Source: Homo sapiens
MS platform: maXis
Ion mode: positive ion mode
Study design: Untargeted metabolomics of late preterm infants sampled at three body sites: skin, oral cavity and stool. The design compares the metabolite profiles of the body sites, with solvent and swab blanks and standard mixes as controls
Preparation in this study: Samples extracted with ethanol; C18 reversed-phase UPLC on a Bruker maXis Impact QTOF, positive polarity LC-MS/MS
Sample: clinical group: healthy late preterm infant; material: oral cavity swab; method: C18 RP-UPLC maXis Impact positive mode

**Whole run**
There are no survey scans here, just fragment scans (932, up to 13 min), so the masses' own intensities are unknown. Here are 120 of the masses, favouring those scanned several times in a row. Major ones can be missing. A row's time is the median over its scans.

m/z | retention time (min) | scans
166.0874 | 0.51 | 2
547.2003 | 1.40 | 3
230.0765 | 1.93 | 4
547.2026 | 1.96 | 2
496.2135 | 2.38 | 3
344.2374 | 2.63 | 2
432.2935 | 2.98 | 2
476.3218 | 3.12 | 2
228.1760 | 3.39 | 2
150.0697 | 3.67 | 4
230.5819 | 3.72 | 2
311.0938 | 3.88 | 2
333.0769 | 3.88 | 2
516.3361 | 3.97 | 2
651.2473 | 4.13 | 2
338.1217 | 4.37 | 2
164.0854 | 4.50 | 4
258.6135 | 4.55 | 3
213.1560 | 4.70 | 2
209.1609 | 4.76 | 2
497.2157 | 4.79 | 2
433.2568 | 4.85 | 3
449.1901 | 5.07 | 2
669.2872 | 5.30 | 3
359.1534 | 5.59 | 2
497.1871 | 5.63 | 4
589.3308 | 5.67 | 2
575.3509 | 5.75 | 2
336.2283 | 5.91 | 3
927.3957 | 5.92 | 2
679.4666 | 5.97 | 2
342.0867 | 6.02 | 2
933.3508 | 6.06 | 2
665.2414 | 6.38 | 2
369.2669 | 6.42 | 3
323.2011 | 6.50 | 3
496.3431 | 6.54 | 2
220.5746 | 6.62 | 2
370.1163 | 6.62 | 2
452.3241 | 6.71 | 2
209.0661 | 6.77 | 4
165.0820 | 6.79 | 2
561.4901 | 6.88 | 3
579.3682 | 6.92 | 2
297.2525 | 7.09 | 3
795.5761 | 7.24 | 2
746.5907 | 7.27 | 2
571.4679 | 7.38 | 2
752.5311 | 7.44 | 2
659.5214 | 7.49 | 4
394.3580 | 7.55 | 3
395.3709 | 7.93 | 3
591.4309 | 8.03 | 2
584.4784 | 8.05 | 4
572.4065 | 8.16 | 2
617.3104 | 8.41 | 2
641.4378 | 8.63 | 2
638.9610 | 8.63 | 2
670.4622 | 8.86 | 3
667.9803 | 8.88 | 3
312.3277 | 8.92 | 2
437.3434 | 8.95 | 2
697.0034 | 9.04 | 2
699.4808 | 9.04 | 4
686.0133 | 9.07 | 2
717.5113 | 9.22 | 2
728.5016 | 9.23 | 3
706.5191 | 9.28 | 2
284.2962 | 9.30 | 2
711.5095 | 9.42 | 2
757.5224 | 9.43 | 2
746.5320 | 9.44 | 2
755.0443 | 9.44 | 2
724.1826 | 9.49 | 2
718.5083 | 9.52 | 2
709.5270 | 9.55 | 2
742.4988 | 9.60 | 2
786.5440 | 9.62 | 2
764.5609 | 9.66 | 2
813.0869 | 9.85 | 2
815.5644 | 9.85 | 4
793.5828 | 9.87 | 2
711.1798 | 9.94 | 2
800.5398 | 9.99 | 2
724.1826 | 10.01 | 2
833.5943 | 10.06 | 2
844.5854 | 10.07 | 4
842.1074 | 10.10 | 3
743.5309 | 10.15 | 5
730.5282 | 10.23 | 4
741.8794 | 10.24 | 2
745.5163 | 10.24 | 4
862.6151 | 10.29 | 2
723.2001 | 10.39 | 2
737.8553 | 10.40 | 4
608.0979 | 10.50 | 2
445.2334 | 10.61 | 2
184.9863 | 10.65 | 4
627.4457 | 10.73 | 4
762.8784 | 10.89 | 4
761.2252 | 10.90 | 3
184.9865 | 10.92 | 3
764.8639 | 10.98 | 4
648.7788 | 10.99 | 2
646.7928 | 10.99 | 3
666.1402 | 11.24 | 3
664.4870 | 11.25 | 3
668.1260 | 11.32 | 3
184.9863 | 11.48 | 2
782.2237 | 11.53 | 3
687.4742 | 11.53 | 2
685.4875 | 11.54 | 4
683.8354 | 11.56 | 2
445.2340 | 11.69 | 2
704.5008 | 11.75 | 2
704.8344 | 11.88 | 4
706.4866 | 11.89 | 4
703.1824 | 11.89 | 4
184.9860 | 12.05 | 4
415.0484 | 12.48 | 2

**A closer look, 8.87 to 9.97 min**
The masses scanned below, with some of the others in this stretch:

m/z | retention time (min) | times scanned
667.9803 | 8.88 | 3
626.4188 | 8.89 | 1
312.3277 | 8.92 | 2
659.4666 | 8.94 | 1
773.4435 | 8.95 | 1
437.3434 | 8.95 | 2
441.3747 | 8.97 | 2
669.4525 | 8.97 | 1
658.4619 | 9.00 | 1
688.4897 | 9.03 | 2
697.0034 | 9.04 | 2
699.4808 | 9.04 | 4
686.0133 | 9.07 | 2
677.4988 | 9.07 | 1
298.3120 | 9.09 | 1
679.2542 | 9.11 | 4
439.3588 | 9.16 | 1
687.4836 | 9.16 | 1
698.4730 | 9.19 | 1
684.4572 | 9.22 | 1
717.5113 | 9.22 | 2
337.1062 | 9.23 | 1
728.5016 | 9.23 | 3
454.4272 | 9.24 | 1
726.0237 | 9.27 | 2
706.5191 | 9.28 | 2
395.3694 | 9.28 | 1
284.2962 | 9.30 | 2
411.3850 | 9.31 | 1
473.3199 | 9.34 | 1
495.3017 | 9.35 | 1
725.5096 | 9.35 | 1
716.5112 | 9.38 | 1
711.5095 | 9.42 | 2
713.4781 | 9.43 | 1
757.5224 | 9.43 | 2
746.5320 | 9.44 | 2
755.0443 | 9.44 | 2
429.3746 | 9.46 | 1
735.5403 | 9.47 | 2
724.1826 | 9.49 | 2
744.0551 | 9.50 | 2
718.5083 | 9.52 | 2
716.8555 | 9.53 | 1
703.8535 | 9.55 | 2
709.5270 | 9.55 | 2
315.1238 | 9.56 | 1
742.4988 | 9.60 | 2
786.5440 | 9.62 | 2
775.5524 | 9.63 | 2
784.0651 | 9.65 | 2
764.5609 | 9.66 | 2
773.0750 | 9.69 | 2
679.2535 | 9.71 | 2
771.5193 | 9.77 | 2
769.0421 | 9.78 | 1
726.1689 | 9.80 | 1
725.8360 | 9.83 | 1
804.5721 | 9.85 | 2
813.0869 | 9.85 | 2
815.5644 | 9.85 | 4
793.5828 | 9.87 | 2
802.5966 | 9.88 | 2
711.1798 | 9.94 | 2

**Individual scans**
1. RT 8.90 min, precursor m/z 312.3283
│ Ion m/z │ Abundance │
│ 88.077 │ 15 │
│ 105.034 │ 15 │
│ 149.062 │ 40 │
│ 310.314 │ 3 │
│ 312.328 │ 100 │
Ion formula C20H42NO+; adduct and structure open. A better scan would help confirm this.

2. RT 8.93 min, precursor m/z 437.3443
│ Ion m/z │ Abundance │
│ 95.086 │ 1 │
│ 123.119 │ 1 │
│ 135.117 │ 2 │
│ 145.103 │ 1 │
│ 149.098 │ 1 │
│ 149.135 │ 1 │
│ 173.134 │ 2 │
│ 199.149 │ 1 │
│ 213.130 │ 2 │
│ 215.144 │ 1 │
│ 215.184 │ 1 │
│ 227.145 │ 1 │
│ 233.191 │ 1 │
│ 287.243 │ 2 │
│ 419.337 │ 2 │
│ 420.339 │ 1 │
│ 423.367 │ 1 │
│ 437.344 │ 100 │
Ion C30H45O2+, likely [M+H]+ of C30H44O2; structure open. Estimated probability 0.74.
Structure candidates for C30H44O2 [M+H]+, most likely first:
CC1CCC2(C)CCC3(C)C(=CC(=O)C4C5(C)C=CC(=O)C(C)(C)C5CCC43C)C2C1C (in silico) (0.07)
CC1(C)CCC2(C)CCC3(C)C(=CC(=O)C4C5(C)C=CC(=O)C(C)(C)C5CCC43C)C2C1 (in silico) (0.05)
something else (0.88)
Annotated peaks:
95.086 C7H11+
123.119 C9H15+
135.117 C10H15+
145.103 C11H13+
149.098 C10H13O+
173.134 C13H17+
199.149 C15H19+
213.130 C15H17O+
215.144 C15H19O+
227.145 C16H19O+
233.191 C16H25O+
437.344 precursor

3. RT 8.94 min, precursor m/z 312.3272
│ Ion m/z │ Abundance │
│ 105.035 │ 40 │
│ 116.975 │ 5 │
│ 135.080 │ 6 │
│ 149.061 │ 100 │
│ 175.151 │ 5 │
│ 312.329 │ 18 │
Ion formula C20H42NO+; adduct and structure open. A better scan would help confirm this. Some main peaks are unassigned, so the spectrum may be mixed.

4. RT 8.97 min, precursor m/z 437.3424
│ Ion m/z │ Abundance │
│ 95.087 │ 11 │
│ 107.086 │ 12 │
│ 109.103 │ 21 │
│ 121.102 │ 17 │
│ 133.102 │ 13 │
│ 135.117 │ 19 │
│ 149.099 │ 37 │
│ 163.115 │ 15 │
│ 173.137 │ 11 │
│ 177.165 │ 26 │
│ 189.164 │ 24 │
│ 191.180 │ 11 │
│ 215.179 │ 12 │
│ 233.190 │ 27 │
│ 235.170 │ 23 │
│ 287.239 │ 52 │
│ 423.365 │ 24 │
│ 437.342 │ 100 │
Ion formula C30H45O2+; adduct and structure open. A better scan would help confirm this. Estimated probability 0.95.
Structure candidates for C30H44O2 [M+H]+, most likely first:
CC1CCC2(C)CCC3(C)C(=CC(=O)C4C5(C)C=CC(=O)C(C)(C)C5CCC43C)C2C1C (in silico) (0.12)
CC1(C)CCC2(C)CCC3(C)C(=CC(=O)C4C5(C)C=CC(=O)C(C)(C)C5CCC43C)C2C1 (in silico) (0.06)
something else (0.82)
Annotated peaks:
95.087 C7H11+
107.086 C8H11+
109.103 C8H13+
121.102 C9H13+
133.102 C10H13+
135.117 C10H15+
177.165 C13H21+
189.164 C14H21+
191.180 C14H23+
215.179 C16H23+
233.190 C16H25O+
235.170 C15H23O2+
287.239 C20H31O+
437.342 precursor

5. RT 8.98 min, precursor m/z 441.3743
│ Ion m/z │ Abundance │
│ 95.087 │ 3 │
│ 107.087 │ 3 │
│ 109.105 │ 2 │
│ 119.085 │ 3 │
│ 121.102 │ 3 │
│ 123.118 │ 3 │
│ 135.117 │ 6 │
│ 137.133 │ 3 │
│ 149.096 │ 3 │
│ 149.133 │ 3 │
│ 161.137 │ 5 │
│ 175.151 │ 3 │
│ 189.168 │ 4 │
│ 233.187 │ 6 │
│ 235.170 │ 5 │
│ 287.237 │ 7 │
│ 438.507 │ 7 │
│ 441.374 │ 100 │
Ion formula C30H49O2+; adduct and structure open. A better scan would help confirm this. Estimated probability 0.98.
Annotated peaks:
95.087 C7H11+
107.087 C8H11+
119.085 C9H11+
121.102 C9H13+
123.118 C9H15+
135.117 C10H15+
137.133 C10H17+
149.096 C10H13O+
149.133 C11H17+
235.170 C15H23O2+
287.237 C20H31O+
441.374 precursor

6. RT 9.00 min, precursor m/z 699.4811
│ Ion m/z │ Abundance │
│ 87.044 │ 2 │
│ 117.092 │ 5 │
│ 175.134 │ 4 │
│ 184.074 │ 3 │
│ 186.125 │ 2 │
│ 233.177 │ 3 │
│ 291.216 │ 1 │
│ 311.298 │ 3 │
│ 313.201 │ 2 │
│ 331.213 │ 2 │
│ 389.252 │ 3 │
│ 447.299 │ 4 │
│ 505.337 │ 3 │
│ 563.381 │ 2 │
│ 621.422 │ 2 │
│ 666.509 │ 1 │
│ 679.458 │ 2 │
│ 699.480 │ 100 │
Fragments with one fitting formula: 87.044 C4H7O2+. Tentative formulas, best first: C35H72O11P+ 0.10.

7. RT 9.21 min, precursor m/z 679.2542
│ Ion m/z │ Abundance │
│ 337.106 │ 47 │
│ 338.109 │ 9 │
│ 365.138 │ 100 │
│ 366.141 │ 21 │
Tentative formulas, best first: C40H39O10+ 0.14.

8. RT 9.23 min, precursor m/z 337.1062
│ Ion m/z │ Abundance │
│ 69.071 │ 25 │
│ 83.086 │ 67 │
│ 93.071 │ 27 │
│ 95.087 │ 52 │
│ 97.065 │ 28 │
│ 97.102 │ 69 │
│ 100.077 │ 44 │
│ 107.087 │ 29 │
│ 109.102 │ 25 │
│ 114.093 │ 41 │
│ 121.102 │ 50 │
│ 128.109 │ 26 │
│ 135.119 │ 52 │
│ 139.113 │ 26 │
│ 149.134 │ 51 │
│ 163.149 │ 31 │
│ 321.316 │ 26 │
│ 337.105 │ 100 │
Tentative composition C18H18NaO5+. A better scan would help confirm this. Estimated probability 0.83.
Annotated peaks:
69.071 C5H9+
83.086 C6H11+
93.071 C7H9+
95.087 C7H11+
97.065 C6H9O+
97.102 C7H13+
107.087 C8H11+
109.102 C8H13+
121.102 C9H13+
135.119 C10H15+
337.105 precursor

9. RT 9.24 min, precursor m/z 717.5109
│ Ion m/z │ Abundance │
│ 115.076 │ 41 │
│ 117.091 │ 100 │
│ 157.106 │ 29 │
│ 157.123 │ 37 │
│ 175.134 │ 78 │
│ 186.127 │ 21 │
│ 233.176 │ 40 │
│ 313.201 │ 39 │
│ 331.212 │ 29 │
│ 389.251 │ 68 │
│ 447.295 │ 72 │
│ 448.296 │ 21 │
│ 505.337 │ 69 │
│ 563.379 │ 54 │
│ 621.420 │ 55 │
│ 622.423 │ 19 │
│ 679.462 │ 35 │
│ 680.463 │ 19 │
Tentative formulas, best first: C46H69O6+ 0.19; C38H73N2O8S+ 0.10.

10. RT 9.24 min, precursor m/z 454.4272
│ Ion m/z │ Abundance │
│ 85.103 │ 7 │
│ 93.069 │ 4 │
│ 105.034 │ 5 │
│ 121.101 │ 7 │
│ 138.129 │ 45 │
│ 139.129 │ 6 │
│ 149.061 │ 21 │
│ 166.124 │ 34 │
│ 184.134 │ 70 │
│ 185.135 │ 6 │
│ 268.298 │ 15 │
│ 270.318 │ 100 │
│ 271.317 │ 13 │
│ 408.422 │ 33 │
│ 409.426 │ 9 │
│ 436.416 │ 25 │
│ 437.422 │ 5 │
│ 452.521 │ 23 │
[M+H]+ of C28H55NO3; a weak lead is 10-(octadecylamino)-10-oxodecanoic acid, CCCCCCCCCCCCCCCCCCNC(=O)CCCCCCCCC(=O)O or something close to it. Estimated probability 0.68.
Annotated peaks:
85.103 C6H13+
93.069 C7H9+
105.034 C7H5O+
121.101 C9H13+
138.129 C9H16N+
166.124 C10H16NO+
184.134 C10H18NO2+
268.298 C18H38N+
270.318 C18H40N+
408.422 C27H54NO+
436.416 C28H54NO2+

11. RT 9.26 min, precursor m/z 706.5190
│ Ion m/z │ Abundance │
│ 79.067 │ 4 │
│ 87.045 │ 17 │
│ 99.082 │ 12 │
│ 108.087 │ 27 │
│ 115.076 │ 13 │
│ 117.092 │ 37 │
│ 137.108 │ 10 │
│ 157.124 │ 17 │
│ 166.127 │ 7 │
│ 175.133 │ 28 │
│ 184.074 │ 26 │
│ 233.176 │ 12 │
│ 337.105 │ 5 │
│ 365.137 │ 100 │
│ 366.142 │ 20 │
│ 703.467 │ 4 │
Fragments with one fitting formula: 137.108 C8H13N2+, 87.045 C4H7O2+.

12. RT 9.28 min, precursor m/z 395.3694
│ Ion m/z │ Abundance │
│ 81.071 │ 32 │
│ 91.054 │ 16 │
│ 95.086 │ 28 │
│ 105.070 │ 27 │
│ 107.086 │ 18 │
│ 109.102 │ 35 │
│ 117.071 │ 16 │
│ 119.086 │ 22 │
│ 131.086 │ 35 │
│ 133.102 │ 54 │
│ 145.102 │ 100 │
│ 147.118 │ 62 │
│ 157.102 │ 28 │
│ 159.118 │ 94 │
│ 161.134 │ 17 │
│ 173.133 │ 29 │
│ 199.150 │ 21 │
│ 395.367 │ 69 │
Ion C29H47+, likely [M+H-2H2O]+ of C29H50O2; structure open. Estimated probability 0.90.
Annotated peaks:
81.071 C6H9+
91.054 C7H7+
95.086 C7H11+
105.070 C8H9+
107.086 C8H11+
109.102 C8H13+
117.071 C9H9+
119.086 C9H11+
131.086 C10H11+
133.102 C10H13+
145.102 C11H13+
147.118 C11H15+
157.102 C12H13+
159.118 C12H15+
161.134 C12H17+
173.133 C13H17+
199.150 C15H19+
395.367 precursor

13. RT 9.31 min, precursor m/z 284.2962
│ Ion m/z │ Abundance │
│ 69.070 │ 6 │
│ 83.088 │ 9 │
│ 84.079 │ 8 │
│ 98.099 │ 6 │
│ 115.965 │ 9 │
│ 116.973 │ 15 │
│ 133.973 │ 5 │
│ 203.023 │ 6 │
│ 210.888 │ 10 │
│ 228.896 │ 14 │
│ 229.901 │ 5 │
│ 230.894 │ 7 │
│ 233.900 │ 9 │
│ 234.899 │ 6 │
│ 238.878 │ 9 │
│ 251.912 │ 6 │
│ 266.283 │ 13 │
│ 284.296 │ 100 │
Ion C18H38NO+, likely [M+H]+ of C18H37NO; structure open.

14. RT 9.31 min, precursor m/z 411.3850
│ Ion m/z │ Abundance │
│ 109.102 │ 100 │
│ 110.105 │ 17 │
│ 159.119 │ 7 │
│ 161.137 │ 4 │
Ion C26H51O3+, likely [M+H]+ of C26H50O3; structure open. A better scan would help confirm this. Estimated probability 0.86.
Annotated peaks:
109.102 C8H13+
159.119 C12H15+

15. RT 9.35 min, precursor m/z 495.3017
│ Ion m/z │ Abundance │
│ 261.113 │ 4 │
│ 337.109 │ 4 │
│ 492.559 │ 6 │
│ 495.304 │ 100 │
Ion formula C29H45NaO3P+; adduct and structure open. Another ion of the same compound would help confirm this.

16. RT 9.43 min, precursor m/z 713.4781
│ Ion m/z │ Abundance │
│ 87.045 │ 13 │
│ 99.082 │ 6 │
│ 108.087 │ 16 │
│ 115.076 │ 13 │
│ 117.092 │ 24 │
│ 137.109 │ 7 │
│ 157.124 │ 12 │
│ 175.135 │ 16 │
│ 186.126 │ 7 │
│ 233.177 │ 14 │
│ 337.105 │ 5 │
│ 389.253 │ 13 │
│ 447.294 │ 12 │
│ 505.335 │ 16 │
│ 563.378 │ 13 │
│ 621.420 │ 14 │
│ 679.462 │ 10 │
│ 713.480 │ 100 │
Fragments with one fitting formula: 137.109 C8H13N2+, 87.045 C4H7O2+.

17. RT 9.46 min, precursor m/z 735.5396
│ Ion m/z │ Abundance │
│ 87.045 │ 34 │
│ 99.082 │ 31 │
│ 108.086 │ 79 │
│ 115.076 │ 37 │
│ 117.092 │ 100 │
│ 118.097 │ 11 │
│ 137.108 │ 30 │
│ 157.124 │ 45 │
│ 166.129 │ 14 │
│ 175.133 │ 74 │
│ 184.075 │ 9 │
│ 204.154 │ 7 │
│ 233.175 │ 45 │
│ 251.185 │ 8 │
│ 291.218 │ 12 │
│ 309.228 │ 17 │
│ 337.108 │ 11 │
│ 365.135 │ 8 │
Tentative composition C42H76N2O6P+. A better scan would help confirm this. Estimated probability 0.81.
Annotated peaks:
87.045 C4H7O2+
99.082 C6H11O+
115.076 C6H11O2+
117.092 C6H13O2+
157.124 C9H17O2+
175.133 C9H19O3+

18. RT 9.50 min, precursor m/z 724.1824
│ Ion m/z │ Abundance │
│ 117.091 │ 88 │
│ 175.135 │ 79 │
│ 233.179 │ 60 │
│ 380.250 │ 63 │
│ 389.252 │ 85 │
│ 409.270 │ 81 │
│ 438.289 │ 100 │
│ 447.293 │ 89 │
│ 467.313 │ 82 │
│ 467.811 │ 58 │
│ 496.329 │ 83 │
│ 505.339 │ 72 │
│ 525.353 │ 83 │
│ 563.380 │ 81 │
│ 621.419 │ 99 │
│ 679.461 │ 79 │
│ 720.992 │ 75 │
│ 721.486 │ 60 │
Unassigned.

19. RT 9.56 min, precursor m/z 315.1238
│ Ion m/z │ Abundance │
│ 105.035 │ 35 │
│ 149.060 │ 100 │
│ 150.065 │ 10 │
Likely Diethylene glycol dibenzoate, O=C(OCCOCCOC(=O)c1ccccc1)c1ccccc1 or a close isomer (C18H18O5, [M+H]+). Estimated probability 0.89.
Structure candidates for C18H18O5 [M+H]+, most likely first:
Diethylene glycol dibenzoate, O=C(OCCOCCOC(=O)c1ccccc1)c1ccccc1 (0.42)
something else (0.58)
Annotated peaks:
105.035 C7H5O+
149.060 C9H9O2+

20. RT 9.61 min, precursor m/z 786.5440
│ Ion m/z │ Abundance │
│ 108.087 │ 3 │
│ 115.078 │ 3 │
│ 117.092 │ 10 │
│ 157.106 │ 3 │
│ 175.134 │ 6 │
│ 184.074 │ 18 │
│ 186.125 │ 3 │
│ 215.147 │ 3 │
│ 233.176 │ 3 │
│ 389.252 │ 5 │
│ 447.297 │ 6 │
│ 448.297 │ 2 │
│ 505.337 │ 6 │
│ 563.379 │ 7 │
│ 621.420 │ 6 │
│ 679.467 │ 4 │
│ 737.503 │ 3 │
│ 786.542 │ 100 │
Tentative composition C44H78NNaO7P+. Another ion of the same compound would help confirm this. Estimated probability 0.79.
Annotated peaks:
117.092 C6H13O2+
175.134 C9H19O3+
186.125 C11H17NNa+
233.176 C12H25O4+
786.542 precursor

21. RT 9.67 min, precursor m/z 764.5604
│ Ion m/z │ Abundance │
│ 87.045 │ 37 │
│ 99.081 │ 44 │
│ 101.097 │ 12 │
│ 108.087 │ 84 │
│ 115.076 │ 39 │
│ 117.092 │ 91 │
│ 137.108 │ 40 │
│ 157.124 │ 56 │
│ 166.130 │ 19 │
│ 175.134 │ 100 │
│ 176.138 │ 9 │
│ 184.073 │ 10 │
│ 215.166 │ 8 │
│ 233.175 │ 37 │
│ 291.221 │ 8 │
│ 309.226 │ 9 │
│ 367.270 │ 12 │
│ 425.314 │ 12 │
Tentative composition C44H79NO7P+. A better scan would help confirm this. Estimated probability 0.76.
Annotated peaks:
87.045 C4H7O2+
99.081 C6H11O+
101.097 C6H13O+
115.076 C6H11O2+
117.092 C6H13O2+
157.124 C9H17O2+
175.134 C9H19O3+
184.073 C5H15NO4P+
215.166 C12H23O3+
233.175 C12H25O4+

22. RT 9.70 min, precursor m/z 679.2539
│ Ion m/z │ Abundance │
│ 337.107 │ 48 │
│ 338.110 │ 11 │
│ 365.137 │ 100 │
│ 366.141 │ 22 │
Tentative formulas, best first: C40H39O10+ 0.17.

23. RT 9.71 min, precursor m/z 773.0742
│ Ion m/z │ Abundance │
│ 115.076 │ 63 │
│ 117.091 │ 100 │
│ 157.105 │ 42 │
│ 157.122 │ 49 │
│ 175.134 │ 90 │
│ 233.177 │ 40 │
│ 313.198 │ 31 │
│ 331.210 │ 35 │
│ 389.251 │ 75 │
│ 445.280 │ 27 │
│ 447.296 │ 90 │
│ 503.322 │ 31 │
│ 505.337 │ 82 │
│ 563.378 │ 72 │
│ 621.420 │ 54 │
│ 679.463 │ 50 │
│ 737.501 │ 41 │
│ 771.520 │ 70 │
No confident match or formula.

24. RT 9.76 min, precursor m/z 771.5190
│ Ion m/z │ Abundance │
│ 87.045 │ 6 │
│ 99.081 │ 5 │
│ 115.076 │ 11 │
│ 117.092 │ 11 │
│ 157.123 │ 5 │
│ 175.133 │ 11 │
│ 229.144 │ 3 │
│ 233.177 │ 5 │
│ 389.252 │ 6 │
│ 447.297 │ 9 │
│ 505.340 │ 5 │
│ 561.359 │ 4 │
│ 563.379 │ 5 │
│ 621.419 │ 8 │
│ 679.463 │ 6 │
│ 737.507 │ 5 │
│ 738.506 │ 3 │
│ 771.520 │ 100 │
Fragments with one fitting formula: 87.045 C4H7O2+.

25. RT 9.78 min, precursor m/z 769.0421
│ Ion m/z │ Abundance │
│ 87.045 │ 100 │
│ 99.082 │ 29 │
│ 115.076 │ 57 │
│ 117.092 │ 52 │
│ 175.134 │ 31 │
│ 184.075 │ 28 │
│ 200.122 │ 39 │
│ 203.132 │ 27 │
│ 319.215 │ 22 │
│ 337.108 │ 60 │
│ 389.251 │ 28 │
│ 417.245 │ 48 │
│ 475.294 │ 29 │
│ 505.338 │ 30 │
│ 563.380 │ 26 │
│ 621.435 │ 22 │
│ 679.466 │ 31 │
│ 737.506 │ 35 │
Fragments with one fitting formula: 87.045 C4H7O2+.

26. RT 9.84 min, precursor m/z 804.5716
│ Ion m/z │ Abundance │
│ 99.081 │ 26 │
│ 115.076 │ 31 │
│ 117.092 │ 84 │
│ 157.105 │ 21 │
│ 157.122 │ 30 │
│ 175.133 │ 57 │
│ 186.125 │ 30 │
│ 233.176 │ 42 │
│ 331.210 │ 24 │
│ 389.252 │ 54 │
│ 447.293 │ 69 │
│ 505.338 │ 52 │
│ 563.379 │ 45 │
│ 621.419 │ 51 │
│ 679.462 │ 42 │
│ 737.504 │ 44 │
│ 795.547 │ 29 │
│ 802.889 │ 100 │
No annotation.

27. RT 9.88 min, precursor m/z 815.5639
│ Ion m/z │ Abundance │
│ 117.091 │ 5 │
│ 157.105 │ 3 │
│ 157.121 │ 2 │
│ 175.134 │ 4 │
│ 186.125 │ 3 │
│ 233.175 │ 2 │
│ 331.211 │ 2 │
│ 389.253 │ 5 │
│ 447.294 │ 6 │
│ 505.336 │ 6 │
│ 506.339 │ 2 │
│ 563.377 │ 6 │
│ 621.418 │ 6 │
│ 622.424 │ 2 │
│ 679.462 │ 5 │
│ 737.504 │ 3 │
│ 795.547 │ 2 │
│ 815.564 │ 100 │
Tentative composition C46H81NaO8P+. Another ion of the same compound would help confirm this.

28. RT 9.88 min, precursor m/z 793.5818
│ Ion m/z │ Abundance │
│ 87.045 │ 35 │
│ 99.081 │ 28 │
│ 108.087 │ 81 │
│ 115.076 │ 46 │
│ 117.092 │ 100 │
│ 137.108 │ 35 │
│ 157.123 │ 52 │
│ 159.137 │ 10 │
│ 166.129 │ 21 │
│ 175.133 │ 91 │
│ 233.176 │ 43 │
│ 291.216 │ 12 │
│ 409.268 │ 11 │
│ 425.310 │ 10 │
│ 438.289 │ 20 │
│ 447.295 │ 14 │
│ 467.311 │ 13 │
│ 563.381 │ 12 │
Fragments with one fitting formula: 137.108 C8H13N2+, 87.045 C4H7O2+.

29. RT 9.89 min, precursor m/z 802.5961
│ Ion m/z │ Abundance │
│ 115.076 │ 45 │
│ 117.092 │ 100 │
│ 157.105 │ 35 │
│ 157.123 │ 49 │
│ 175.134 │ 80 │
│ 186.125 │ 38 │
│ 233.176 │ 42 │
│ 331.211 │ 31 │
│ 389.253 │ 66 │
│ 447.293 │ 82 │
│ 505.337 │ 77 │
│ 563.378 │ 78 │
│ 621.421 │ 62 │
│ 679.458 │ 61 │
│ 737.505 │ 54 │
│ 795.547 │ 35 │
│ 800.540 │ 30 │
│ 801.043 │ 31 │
No annotation.

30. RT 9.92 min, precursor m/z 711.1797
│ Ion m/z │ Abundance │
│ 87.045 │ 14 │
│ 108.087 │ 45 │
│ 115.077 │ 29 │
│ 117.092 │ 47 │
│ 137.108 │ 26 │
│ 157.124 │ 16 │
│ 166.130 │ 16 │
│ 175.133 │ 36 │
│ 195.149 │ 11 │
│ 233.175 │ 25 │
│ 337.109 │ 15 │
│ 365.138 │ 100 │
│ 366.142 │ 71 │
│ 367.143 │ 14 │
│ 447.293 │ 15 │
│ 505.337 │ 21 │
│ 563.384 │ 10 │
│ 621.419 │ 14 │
Fragments with one fitting formula: 87.045 C4H7O2+.

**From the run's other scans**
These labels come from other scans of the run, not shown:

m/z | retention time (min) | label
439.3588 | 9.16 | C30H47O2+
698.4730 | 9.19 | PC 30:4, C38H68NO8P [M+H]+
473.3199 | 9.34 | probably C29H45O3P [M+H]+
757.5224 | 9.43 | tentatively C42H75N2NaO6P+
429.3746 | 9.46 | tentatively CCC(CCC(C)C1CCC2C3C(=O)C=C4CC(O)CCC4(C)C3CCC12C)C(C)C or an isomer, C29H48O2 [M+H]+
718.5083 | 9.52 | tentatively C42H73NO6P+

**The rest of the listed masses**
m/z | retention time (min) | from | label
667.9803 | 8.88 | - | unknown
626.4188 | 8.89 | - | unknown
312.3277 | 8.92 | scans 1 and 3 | probably C20H42NO+
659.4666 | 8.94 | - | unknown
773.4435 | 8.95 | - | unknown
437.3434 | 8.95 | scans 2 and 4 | probably C30H44O2 [M+H]+
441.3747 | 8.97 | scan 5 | probably C30H49O2+
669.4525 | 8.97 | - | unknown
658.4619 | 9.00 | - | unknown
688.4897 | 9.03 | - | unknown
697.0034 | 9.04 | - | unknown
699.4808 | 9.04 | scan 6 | unknown
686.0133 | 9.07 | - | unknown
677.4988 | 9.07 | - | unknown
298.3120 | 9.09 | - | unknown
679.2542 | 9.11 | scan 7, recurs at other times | unknown (perhaps background, or a peak's tail)
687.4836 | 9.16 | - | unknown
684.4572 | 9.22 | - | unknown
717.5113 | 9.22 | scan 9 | unknown
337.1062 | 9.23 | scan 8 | tentatively C18H18NaO5+
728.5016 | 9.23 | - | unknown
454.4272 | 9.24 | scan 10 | tentatively 10-(octadecylamino)-10-oxodecanoic acid or an isomer, C28H55NO3 [M+H]+, usually a lab contaminant
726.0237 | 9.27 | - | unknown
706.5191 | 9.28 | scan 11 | unknown
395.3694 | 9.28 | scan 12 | probably C29H50O2 [M+H-2H2O]+
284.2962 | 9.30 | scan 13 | probably C18H37NO [M+H]+
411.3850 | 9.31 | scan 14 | probably C26H50O3 [M+H]+
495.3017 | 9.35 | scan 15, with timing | probably [M+Na]+ of the molecule that gives 473.3199 (C29H45O3P)
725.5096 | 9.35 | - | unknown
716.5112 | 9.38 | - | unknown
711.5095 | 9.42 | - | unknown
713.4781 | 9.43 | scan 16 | unknown
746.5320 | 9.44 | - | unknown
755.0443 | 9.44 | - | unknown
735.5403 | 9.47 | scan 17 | tentatively C42H76N2O6P+
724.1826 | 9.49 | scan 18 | unknown
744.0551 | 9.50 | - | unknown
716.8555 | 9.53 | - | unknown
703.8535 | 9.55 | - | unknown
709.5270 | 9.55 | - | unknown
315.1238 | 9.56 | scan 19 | likely Diethylene glycol dibenzoate or an isomer, C18H18O5 [M+H]+, usually a lab contaminant
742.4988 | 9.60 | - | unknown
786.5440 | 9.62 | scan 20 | tentatively C44H78NNaO7P+
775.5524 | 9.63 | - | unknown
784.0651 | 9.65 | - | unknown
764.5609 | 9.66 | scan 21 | tentatively C44H79NO7P+
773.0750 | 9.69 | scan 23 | unknown
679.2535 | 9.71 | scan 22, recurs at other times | unknown (perhaps background, or a peak's tail)
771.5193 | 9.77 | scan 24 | unknown
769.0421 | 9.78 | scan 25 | unknown
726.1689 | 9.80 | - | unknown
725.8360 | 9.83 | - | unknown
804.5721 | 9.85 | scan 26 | unknown
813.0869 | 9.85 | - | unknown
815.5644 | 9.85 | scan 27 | tentatively C46H81NaO8P+
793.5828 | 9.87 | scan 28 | unknown
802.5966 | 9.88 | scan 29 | unknown
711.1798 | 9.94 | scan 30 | unknown

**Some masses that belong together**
- At 9.34 min, 2 masses probably come from one molecule, C29H45O3P: 473.3199 [M+H]+ and 495.3017 [M+Na]+.